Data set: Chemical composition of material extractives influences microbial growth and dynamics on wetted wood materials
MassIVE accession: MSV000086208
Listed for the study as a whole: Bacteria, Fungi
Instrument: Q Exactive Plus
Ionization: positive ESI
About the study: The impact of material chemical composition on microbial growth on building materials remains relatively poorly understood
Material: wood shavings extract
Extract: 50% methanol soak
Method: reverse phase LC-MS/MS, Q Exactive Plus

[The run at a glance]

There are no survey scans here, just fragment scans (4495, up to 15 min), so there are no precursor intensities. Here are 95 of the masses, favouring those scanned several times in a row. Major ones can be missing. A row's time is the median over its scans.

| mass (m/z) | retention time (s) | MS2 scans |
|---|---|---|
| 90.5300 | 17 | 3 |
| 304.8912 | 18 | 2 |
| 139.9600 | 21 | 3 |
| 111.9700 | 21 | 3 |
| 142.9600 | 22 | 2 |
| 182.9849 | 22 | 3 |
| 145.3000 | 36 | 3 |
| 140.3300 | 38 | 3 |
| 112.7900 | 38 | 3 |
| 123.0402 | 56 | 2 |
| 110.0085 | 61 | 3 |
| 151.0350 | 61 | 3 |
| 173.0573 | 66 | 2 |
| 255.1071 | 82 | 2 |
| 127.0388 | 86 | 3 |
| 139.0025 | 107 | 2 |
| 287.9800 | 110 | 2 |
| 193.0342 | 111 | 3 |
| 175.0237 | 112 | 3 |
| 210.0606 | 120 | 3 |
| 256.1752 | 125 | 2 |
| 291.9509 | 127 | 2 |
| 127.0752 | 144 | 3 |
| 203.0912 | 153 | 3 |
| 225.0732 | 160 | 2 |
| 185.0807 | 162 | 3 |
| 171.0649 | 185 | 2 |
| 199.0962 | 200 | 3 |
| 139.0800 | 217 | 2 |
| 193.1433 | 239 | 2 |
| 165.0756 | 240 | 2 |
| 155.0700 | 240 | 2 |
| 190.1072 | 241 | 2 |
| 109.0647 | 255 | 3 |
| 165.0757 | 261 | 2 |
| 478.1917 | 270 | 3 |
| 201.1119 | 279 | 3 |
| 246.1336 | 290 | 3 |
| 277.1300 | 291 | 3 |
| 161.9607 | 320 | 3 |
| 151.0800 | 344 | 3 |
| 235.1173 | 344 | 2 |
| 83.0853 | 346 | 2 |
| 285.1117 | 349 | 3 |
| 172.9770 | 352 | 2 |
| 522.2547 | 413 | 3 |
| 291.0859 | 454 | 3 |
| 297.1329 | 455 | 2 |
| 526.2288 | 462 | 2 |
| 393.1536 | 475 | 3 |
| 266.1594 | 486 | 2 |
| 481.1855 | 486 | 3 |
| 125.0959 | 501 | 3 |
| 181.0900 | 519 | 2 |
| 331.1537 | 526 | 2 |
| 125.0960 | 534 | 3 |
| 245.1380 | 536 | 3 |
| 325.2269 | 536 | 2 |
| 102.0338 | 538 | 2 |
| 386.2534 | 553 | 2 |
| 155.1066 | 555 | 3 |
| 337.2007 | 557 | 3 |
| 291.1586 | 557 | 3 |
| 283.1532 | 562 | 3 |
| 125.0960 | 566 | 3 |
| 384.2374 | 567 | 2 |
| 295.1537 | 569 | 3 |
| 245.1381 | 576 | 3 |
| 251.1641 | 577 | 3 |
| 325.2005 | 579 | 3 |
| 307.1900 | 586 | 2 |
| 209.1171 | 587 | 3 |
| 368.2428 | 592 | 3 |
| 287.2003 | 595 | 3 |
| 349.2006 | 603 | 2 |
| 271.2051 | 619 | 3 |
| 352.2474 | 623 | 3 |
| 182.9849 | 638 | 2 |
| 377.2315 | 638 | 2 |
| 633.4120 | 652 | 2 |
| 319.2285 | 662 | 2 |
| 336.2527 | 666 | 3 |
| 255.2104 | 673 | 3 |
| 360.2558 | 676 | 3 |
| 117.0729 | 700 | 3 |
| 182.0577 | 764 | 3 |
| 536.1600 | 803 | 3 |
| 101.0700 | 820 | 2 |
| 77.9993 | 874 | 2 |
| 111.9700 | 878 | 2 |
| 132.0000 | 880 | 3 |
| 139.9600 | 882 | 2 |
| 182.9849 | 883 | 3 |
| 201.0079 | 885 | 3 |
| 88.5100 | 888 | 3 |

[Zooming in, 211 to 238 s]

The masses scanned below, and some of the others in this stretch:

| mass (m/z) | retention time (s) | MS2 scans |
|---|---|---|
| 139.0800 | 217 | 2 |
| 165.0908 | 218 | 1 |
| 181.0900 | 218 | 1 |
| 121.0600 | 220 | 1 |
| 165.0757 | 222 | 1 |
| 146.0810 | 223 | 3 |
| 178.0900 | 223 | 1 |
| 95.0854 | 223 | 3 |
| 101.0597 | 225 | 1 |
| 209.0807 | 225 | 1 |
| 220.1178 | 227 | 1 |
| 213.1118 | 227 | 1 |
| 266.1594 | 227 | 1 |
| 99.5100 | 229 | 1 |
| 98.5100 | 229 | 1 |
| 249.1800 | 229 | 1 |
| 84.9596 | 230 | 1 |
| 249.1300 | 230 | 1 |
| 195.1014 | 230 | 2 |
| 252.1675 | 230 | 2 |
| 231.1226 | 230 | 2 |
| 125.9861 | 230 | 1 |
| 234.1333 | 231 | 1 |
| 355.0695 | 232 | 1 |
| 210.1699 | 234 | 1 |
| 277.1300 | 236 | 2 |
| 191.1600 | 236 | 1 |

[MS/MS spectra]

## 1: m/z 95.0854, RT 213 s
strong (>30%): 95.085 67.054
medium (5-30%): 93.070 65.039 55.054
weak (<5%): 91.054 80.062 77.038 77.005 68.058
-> Ion formula C7H11+; adduct and structure open.

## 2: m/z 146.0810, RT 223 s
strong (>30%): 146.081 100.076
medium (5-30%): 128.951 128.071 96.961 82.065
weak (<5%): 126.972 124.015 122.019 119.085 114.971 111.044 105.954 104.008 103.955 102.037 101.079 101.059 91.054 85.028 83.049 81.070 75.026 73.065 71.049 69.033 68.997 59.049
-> Ion C6H12NO3+, likely [M+H]+ of C6H11NO3; structure open. Likely class: Carboxylic acids and derivatives.

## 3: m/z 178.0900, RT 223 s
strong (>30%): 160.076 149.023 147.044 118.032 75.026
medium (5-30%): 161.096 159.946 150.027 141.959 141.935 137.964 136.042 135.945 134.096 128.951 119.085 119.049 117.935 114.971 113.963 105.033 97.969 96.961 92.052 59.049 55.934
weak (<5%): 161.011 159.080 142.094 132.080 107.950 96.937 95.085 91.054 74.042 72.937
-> Fragments with one fitting formula: 59.049 C3H7O+. No confident formula. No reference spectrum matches.

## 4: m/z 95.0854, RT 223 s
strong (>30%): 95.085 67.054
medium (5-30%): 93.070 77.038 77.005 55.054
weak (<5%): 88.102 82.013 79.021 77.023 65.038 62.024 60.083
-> Ion formula C7H11+; adduct and structure open.

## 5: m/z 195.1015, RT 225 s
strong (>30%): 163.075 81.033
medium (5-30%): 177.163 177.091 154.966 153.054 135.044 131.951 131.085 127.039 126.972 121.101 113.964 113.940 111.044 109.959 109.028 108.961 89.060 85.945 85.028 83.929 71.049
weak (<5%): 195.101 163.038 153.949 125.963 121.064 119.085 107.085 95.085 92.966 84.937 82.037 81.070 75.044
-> Ion formula C11H15O3+; adduct and structure open. May be an in-source fragment.

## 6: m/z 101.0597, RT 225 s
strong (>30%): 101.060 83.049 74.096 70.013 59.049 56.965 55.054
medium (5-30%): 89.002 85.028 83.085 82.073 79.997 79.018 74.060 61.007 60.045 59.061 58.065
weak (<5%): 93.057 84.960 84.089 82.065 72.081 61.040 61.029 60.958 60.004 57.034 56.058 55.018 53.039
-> Ion C5H9O2+, likely [M+H]+ of C5H8O2; structure open.
Candidates for C5H8O2 [M+H]+, with the chance of each:
  0.13 Acetylacetone, CC(=O)CC(C)=O
  0.11 4-Oxopentanal, CC(=O)CCC=O
  0.07 Glutaraldehyde, O=CCCCC=O
  0.06 5-valerolactone, O=C1CCCCO1
  0.63 other

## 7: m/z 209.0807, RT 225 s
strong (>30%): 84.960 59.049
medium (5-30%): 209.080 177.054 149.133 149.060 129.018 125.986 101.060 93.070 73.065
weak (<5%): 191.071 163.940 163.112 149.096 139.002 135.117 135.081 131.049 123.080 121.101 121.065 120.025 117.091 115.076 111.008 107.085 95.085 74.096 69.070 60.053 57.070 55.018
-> Ion formula C11H13O4+; adduct and structure open.

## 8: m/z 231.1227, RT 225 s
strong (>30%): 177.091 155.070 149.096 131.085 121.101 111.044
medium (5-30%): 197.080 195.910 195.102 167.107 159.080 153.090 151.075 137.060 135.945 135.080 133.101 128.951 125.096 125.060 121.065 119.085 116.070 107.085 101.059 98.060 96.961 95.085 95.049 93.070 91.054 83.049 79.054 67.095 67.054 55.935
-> Ion C11H19O5+, likely [M+H]+ of C11H18O5; structure open.
Candidates for C11H18O5 [M+H]+, with the chance of each:
  0.10 6-oxoundecanedioic acid, O=C(O)CCCCC(=O)CCCCC(=O)O
  0.90 other

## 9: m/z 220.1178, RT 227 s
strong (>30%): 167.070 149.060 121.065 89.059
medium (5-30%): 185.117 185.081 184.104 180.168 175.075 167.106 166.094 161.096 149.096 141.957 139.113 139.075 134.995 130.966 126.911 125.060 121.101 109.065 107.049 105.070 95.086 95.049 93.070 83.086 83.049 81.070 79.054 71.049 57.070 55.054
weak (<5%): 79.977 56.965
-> Ion C9H18NO5+, likely [M+NH4]+ of C9H14O5; structure open.

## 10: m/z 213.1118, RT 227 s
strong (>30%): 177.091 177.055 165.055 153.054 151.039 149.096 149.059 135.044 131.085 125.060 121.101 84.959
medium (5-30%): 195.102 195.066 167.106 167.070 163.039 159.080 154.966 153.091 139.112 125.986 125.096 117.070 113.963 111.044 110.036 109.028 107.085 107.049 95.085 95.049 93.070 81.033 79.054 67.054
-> Ion formula C11H17O4+; adduct and structure open. This ion alone may not settle the call.

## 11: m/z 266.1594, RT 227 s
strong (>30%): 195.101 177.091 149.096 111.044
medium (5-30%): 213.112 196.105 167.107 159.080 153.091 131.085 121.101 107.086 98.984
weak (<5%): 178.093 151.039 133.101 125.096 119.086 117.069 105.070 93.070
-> Ion formula C11H24NO6+; adduct and structure open.

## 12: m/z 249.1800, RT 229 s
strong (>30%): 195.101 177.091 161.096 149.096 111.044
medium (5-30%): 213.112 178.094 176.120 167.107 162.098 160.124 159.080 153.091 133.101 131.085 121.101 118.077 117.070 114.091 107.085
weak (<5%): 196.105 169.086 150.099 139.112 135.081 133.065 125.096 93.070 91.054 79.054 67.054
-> Fragments with one fitting formula: 114.091 C6H12NO+. No confident formula. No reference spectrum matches.

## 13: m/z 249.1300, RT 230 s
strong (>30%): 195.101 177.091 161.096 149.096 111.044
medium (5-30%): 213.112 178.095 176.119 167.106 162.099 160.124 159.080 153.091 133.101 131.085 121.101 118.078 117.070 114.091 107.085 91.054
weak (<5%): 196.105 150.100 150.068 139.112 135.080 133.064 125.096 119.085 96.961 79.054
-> Fragments with one fitting formula: 149.096 C10H13O+, 133.101 C10H13+, 131.085 C10H11+, 121.101 C9H13+, 117.070 C9H9+. No confident formula. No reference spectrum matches.

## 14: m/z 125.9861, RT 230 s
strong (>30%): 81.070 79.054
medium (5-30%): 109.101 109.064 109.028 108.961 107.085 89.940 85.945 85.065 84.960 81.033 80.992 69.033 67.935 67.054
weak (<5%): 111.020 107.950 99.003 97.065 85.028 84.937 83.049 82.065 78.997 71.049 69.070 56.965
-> No confident formula. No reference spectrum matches.

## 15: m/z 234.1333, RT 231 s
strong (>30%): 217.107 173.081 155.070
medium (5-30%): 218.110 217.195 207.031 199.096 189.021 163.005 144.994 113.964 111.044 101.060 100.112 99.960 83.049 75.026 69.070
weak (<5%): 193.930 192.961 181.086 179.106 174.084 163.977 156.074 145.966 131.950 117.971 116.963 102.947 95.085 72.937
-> Ion formula C10H20NO5+; adduct and structure open.

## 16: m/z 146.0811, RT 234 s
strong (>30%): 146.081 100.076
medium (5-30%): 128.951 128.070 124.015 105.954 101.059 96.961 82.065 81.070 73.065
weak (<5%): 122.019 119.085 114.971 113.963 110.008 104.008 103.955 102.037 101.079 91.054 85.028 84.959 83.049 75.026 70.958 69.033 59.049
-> Ion C6H12NO3+, likely [M+H]+ of C6H11NO3; structure open. Likely class: Carboxylic acids and derivatives.

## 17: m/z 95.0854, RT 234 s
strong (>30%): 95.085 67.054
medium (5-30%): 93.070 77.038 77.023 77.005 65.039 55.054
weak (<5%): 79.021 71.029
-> Ion formula C7H11+; adduct and structure open.

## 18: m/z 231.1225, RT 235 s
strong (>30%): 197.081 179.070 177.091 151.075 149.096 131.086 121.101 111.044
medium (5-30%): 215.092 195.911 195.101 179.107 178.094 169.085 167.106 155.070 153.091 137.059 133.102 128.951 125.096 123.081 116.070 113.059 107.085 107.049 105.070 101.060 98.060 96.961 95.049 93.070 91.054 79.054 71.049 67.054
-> Losses from the precursor: 2 H2O to 195.101, 3 H2O to 177.091, CH2O2 + H2O to 167.106. Ion C11H19O5+, likely [M+H]+ of C11H18O5; structure open.
Candidates for C11H18O5 [M+H]+, with the chance of each:
  0.10 6-oxoundecanedioic acid, O=C(O)CCCCC(=O)CCCCC(=O)O
  0.90 other

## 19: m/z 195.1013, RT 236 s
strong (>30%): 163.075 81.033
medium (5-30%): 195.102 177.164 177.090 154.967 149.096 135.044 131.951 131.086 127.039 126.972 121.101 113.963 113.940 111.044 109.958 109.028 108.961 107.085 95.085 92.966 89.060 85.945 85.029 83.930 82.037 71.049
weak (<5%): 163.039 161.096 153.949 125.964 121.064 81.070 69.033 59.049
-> Ion formula C11H15O3+; adduct and structure open. May be an in-source fragment.

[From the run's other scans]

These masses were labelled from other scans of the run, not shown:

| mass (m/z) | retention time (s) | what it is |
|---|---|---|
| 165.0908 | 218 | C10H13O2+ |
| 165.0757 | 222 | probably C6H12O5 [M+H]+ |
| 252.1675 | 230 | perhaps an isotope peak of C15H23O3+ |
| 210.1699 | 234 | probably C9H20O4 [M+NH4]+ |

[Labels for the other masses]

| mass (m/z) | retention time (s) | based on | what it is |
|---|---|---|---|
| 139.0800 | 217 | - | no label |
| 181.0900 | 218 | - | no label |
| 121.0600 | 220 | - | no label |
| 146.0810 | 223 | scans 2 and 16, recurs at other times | probably C6H11NO3 [M+H]+ (perhaps background, or a peak's tail) |
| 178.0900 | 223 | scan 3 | no label |
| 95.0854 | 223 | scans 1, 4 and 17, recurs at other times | C7H11+ (perhaps background, or a peak's tail) |
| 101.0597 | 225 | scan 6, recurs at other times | probably C5H8O2 [M+H]+ (perhaps background, or a peak's tail) |
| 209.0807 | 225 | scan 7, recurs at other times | C11H13O4+ (perhaps background, or a peak's tail) |
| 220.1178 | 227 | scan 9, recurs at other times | probably C9H14O5 [M+NH4]+ (perhaps background, or a peak's tail) |
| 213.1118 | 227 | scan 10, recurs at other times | probably C11H17O4+ (perhaps background, or a peak's tail) |
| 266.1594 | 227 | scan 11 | C11H24NO6+ |
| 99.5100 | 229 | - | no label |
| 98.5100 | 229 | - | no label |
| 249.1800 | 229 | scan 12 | no label |
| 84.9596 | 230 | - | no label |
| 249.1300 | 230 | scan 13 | no label |
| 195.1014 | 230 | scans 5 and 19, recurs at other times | C11H15O3+ (perhaps background, or a peak's tail) |
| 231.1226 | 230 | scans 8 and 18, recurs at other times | probably C11H18O5 [M+H]+ (perhaps background, or a peak's tail) |
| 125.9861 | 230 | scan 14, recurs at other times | no label (perhaps background, or a peak's tail) |
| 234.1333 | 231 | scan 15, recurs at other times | C10H20NO5+ (perhaps background, or a peak's tail) |
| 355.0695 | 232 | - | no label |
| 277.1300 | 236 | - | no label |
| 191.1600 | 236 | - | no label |